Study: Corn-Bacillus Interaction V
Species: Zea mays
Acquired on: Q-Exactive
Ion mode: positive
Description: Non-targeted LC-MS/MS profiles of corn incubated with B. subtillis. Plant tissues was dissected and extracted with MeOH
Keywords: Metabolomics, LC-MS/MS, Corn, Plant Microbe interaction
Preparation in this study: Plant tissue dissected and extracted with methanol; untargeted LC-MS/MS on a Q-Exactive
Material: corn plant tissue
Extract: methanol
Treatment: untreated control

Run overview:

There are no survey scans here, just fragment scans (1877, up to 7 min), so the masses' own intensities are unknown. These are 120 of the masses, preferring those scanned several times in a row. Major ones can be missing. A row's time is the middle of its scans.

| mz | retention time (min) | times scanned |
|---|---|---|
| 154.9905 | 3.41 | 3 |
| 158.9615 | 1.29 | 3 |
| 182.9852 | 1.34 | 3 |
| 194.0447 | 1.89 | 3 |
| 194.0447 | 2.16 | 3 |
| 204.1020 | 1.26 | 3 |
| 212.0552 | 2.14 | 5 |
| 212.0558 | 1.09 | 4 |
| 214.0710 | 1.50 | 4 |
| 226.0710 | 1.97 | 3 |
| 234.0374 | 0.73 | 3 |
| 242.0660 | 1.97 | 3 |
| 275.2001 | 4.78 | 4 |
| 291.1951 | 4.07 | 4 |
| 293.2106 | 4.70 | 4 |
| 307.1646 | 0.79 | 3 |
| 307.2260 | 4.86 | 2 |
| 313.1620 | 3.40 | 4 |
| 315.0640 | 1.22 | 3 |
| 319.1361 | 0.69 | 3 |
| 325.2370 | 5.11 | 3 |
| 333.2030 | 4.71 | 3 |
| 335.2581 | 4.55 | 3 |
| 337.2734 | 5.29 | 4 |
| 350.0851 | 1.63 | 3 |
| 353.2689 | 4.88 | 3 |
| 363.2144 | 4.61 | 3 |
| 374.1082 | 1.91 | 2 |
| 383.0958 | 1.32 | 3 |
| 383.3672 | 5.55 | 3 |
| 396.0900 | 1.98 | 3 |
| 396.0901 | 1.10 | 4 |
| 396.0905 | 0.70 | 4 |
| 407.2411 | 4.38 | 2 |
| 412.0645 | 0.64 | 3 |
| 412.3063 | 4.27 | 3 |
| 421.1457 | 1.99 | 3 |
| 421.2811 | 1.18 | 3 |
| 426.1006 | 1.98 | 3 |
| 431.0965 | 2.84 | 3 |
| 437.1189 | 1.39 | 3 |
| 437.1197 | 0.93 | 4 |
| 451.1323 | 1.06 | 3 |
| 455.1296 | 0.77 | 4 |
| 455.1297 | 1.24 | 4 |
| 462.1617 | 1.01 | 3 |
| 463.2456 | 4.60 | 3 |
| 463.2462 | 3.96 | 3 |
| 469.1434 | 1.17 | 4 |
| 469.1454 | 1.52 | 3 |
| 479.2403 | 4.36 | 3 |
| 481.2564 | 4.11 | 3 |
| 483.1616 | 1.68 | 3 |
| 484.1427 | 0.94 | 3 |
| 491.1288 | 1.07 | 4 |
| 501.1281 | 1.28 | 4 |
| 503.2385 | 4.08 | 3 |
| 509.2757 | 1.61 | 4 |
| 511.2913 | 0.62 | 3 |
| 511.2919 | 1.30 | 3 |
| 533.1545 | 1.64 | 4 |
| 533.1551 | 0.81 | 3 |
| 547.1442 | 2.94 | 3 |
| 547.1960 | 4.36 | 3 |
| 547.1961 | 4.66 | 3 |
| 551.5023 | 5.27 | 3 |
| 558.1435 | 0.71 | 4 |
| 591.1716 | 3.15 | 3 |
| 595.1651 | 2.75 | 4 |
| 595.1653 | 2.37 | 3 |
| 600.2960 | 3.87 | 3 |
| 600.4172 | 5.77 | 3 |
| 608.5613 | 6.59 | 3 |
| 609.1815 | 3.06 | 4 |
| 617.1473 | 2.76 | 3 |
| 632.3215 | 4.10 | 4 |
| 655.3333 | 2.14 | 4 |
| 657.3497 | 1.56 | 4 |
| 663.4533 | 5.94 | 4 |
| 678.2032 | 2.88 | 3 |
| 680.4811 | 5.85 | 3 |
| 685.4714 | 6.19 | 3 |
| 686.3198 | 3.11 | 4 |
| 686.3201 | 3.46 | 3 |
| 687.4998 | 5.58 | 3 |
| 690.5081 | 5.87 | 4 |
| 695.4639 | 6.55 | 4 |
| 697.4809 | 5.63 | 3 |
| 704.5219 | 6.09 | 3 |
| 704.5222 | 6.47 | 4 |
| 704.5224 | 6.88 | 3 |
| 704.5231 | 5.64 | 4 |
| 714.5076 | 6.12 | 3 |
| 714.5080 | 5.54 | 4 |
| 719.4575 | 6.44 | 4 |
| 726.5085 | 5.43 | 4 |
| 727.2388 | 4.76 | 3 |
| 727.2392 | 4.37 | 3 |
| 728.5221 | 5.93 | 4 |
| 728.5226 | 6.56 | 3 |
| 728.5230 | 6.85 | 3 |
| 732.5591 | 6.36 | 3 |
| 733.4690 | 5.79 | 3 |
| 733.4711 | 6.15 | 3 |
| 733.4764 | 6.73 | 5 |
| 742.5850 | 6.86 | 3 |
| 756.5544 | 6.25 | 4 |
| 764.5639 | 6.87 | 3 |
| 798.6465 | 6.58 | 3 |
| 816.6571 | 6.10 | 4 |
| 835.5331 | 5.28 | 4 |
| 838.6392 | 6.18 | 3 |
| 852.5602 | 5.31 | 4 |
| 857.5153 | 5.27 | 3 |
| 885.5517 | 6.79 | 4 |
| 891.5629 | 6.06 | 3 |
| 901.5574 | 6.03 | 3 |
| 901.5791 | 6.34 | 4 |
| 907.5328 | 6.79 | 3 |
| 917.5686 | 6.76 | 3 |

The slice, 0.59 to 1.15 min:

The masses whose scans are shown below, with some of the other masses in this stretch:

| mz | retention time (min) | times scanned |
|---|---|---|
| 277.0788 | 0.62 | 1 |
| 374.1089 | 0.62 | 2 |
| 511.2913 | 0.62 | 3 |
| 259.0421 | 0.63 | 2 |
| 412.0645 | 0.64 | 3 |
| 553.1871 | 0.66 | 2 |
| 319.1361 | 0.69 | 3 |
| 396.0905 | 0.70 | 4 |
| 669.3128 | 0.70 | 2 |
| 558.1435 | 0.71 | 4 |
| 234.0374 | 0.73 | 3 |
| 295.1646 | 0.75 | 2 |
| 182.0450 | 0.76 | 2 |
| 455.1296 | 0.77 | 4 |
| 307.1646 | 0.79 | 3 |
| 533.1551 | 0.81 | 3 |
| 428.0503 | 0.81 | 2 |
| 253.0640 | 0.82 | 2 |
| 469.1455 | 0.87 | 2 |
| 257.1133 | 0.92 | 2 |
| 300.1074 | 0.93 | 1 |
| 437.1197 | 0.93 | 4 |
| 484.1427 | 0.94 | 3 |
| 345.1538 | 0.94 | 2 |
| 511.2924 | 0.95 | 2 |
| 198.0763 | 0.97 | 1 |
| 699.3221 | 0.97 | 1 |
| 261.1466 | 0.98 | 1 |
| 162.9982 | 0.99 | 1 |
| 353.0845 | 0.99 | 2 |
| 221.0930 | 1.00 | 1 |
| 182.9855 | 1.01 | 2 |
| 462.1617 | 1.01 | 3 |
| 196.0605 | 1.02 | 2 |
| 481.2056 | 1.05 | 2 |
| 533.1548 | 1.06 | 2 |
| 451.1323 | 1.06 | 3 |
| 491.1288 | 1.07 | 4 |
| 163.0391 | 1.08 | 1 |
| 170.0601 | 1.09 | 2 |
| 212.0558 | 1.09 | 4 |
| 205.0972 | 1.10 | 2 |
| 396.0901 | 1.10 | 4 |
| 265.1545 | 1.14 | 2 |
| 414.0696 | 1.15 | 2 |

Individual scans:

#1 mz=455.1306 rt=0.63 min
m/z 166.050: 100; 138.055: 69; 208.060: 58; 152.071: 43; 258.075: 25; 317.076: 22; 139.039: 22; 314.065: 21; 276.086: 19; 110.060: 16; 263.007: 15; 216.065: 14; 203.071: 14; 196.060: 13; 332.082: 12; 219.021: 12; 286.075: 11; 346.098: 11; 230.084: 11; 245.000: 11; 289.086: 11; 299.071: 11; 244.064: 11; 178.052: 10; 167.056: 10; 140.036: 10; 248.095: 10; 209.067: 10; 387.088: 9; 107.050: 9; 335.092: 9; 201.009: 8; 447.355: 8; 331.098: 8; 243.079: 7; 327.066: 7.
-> Fragments: 166.050 C8H8NO3+, 138.055 C7H8NO2+. Best ion formula, uncertain: C19H23N2O11+.

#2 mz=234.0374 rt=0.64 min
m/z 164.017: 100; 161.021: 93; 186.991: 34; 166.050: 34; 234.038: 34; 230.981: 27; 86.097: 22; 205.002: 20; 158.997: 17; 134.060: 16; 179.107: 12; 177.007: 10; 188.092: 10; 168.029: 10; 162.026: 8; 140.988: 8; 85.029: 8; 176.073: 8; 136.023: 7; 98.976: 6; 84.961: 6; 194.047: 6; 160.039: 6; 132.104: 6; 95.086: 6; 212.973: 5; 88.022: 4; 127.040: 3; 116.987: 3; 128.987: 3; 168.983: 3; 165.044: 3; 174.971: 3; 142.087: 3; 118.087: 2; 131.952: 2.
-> Ion formula C9H9NNaO5+; adduct and structure open. This ion alone may not settle the call. Some main peaks are unassigned, so the spectrum may be mixed.

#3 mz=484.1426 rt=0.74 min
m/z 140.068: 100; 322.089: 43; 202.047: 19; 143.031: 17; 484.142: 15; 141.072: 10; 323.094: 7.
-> Likely formula C19H27NO12 ([M+Na]+, ion C19H27NNaO12+). This ion alone may not settle the call.

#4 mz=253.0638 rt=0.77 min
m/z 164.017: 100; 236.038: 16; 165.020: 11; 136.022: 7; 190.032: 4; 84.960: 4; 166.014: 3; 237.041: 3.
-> Peaks explained: 236.038 C11H10NO3S+, 164.017 C8H6NOS+. Best ion formula, uncertain: C11H13N2O3S+.

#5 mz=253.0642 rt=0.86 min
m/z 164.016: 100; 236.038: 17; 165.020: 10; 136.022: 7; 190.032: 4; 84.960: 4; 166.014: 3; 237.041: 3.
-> Fragments: 236.038 C11H10NO3S+, 190.032 C10H8NOS+, 164.016 C8H6NOS+, 136.022 C7H6NS+. Best ion formula, uncertain: C11H13N2O3S+.

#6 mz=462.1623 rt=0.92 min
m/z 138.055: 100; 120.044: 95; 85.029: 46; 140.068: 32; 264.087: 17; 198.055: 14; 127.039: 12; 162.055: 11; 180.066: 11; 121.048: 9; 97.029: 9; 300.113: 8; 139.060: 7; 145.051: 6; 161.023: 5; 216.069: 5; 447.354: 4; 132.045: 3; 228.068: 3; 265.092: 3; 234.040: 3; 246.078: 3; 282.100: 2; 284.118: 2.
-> Elutes with scan 3, and the two masses fit one molecule, C19H27NO12, as [M+Na]+ there and [M+H]+ here. That would make the ion C19H28NO12+.

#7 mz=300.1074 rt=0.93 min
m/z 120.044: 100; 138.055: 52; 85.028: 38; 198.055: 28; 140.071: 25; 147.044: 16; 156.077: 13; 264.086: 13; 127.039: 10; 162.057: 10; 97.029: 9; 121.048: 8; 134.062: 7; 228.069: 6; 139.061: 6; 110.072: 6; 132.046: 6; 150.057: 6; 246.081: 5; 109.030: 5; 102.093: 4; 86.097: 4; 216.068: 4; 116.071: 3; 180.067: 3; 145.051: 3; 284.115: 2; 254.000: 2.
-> Peaks explained: 138.055 C7H8NO2+, 120.044 C7H6NO+. Likely formula C13H17NO7 ([M+H]+, ion C13H18NO7+).
Possible structures for C13H17NO7 [M+H]+ (probability):
O=C(O)c1ccccc1NC1OC(CO)C(O)C(O)C1O, p=0.36
anthraniloyl-O-glucose, Nc1ccccc1C(=O)OC1OC(CO)C(O)C(O)C1O, p=0.05
other, p=0.59

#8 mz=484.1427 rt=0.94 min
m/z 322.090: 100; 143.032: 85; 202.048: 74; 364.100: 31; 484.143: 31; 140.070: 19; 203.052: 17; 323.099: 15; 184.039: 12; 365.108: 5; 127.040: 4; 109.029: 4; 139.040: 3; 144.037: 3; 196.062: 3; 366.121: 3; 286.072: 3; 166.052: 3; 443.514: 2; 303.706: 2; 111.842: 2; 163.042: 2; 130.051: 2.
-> Assigned product ions: 364.100 C15H19NNaO8+, 322.090 C13H17NNaO7+, 202.048 C9H9NNaO3+, 143.032 C4H8NaO4+. Likely formula C19H27NO12 ([M+Na]+, ion C19H27NNaO12+).

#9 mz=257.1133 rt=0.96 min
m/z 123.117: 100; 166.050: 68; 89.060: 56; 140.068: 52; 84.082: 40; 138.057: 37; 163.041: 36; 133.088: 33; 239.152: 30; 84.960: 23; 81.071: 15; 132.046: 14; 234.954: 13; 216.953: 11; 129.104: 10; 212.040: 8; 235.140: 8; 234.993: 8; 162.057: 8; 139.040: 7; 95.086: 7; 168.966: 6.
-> Neutral losses: C3H9NO2 to 166.050. Best ion formula, uncertain: C11H17N2O5+. This scan alone may not settle the call.

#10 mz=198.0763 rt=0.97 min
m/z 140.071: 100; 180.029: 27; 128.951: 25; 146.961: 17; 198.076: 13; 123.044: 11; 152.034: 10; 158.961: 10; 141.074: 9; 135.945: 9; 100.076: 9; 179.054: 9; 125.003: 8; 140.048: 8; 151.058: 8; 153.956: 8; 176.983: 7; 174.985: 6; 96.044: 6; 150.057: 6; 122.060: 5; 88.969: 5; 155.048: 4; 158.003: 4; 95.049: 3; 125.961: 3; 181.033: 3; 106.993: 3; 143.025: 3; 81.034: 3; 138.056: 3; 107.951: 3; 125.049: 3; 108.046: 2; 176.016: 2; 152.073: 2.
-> Neutral losses: C2H6O to 152.034, C2H5NO2 to 123.044. Best ion formula, uncertain: C9H12NO4+. This scan alone may not settle the call.

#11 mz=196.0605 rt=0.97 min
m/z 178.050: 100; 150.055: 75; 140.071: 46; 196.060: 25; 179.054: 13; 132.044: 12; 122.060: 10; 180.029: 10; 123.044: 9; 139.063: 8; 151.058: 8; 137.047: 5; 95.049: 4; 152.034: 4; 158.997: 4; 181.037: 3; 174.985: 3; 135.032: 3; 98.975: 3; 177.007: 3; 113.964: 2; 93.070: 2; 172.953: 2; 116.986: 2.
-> Fragments: 178.050 C9H8NO3+, 150.055 C8H8NO2+. Ion formula C9H10NO4+; adduct and structure open.

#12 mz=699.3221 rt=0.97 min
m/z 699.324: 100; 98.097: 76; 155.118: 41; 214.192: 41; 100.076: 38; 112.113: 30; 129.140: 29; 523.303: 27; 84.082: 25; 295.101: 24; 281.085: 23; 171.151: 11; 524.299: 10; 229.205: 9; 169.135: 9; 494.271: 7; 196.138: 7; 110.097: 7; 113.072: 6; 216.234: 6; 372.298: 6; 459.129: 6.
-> By mass alone: 155.118 C8H15N2O+, 113.072 C5H9N2O+, 100.076 C5H10NO+, 98.097 C6H12N+, 84.082 C5H10N+.

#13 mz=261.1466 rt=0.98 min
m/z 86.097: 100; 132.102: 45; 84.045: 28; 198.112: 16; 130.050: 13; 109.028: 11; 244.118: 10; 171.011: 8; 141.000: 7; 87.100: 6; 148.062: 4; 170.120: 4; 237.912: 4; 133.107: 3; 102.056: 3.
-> Fragment formulas: 198.112 C10H16NO3+, 132.102 C6H14NO2+, 86.097 C5H12N+, 84.045 C4H6NO+. [M+H]+ of C11H20N2O5; a weak lead is gamma-Glutamylleucine, CC(C)CC(NC(=O)CCC(N)C(=O)O)C(=O)O or something close to it.
Possible structures for C11H20N2O5 [M+H]+ (probability):
gamma-Glutamylleucine, CC(C)CC(NC(=O)CCC(N)C(=O)O)C(=O)O, p=0.37
gamma-Glu-Ile, CCC(C)C(NC(=O)CCC(N)C(=O)O)C(=O)O, p=0.11
2-[[(4S)-4-amino-4-carboxybutanoyl]amino]hexanoic acid, CCCCC(NC(=O)CCC(N)C(=O)O)C(=O)O, p=0.03
other, p=0.49

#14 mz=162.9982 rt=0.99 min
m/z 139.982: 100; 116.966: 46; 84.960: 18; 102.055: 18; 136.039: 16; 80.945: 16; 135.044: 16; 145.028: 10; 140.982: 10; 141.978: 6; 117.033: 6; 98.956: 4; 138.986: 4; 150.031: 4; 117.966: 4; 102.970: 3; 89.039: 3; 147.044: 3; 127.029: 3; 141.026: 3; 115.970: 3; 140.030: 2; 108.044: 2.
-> Reads as inorganic or metal-containing ion.

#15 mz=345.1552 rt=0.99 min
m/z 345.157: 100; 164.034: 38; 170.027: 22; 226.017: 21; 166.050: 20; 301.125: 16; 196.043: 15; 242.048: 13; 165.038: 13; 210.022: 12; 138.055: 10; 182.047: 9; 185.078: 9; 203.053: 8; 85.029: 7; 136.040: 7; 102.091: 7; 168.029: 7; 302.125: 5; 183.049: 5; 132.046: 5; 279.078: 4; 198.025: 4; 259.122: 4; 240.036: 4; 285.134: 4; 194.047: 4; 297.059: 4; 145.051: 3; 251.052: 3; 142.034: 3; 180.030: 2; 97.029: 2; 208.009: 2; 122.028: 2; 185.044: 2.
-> By mass alone: 138.055 C7H8NO2+, 102.091 C5H12NO+, 97.029 C5H5O2+, 85.029 C4H5O2+.

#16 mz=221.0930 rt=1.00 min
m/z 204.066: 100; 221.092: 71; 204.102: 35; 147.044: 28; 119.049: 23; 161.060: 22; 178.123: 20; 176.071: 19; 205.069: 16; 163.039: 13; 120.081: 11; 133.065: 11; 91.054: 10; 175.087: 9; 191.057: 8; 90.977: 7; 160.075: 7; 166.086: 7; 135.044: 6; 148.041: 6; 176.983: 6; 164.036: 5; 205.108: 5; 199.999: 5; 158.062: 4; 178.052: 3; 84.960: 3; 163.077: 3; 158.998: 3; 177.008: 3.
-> Neutral losses: NH3 to 204.066, CH3NO to 176.071. Assigned product ions: 204.066 C11H10NO3+, 161.060 C10H9O2+, 147.044 C9H7O2+, 119.049 C8H7O+. Best ion formula, uncertain: C11H13N2O3+.
Possible structures for C11H12N2O3 [M+H]+ (probability):
5-hydroxy-l-tryptophan, NC(Cc1c[nH]c2ccc(O)cc12)C(=O)O, p=0.21
other, p=0.79

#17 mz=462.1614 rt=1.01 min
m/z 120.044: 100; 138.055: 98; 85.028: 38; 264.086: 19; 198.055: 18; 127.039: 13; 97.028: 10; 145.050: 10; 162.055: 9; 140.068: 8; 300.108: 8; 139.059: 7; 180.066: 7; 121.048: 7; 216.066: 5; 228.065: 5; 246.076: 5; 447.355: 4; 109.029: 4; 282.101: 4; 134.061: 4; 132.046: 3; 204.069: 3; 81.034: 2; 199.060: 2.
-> This mass peaks at the same time as that of scan 3, and the two masses fit one molecule, C19H27NO12, as [M+Na]+ there and [M+H]+ here. So this ion is probably C19H28NO12+.

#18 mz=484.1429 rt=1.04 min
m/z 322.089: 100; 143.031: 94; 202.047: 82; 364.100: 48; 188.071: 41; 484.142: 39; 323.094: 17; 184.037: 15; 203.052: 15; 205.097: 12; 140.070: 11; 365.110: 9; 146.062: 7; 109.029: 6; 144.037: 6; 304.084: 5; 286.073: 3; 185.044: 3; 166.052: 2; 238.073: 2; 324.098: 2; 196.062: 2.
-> Fragment formulas: 364.100 C15H19NNaO8+, 322.089 C13H17NNaO7+, 202.047 C9H9NNaO3+, 188.071 C11H10NO2+, 184.037 C9H7NNaO2+, 143.031 C4H8NaO4+. Likely formula C19H27NO12 ([M+Na]+, ion C19H27NNaO12+).

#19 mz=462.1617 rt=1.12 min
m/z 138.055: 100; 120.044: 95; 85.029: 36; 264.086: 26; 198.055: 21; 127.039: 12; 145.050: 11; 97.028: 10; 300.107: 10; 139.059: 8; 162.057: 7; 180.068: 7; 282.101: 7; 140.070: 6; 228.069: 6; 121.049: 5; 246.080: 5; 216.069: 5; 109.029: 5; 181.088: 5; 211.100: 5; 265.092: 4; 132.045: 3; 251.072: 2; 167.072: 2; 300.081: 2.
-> This mass peaks at the same time as that of scan 3, and the two masses fit one molecule, C19H27NO12, as [M+Na]+ there and [M+H]+ here. So this ion is probably C19H28NO12+.

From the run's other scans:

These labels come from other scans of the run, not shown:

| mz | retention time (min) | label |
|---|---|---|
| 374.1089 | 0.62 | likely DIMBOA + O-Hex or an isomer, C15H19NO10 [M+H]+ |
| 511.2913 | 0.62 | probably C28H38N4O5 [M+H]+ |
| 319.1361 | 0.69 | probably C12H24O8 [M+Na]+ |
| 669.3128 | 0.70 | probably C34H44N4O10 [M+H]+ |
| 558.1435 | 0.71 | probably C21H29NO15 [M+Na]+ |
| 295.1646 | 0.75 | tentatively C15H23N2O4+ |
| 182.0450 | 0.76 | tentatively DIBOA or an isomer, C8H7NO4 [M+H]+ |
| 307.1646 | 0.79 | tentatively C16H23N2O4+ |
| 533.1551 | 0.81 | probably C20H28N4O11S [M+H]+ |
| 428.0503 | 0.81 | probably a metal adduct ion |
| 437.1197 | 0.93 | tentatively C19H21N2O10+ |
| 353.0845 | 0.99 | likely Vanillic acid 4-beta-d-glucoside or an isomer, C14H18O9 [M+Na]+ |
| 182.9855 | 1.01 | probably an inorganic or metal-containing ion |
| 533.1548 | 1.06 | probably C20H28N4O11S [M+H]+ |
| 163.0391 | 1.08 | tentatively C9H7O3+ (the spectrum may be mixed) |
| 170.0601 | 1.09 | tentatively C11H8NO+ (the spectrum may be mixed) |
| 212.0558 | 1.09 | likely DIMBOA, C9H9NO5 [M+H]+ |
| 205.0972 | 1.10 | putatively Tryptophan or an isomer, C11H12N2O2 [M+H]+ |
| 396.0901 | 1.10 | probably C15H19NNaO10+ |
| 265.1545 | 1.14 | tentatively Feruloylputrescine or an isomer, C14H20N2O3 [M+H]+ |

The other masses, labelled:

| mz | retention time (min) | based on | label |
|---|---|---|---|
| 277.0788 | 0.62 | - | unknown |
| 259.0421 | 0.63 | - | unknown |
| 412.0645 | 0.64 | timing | probably [M+K]+ of the molecule that gives 374.1089 (likely DIMBOA + O-Hex or an isomer) |
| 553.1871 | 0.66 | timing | probably [M+NH4]+ of the molecule that gives 558.1435 (C21H29NO15) |
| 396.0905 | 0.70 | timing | probably [M+Na]+ of the molecule that gives 374.1089 (likely DIMBOA + O-Hex or an isomer) |
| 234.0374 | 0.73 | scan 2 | probably C9H9NNaO5+ (the spectrum may be mixed) |
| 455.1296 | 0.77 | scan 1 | tentatively C19H23N2O11+ |
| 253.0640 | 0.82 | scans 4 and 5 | tentatively C11H13N2O3S+ |
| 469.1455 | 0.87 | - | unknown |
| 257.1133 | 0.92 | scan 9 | tentatively C11H17N2O5+ |
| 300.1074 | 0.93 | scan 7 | probably C13H17NO7 [M+H]+ |
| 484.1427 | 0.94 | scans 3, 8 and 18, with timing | probably [M+Na]+ of the molecule that gives 462.1617 (C19H27NO12) |
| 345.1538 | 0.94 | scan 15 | unknown |
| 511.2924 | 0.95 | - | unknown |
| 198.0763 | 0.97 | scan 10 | tentatively C9H12NO4+ |
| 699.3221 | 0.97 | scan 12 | unknown |
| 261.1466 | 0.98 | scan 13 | tentatively gamma-Glutamylleucine or an isomer, C11H20N2O5 [M+H]+ |
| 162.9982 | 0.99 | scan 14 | probably an inorganic or metal-containing ion |
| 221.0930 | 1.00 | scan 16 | tentatively C11H13N2O3+ |
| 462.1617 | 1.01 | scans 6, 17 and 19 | probably C19H27NO12 [M+H]+ |
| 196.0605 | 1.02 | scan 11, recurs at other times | C9H10NO4+ (perhaps background, or a peak's tail) |
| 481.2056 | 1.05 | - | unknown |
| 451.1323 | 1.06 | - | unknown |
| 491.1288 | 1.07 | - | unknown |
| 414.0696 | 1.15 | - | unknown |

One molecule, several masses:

- At 0.62 min, 3 masses probably come from one molecule, likely DIMBOA + O-Hex or an isomer (C15H19NO10): 374.1089 [M+H]+, 396.0905 [M+Na]+ and 412.0645 [M+K]+.
- At 0.71 min, 2 masses probably come from one molecule, C21H29NO15: 558.1435 [M+Na]+ and 553.1871 [M+NH4]+.
- At 1.01 min, 2 masses probably come from one molecule, C19H27NO12: 462.1617 [M+H]+ and 484.1427 [M+Na]+.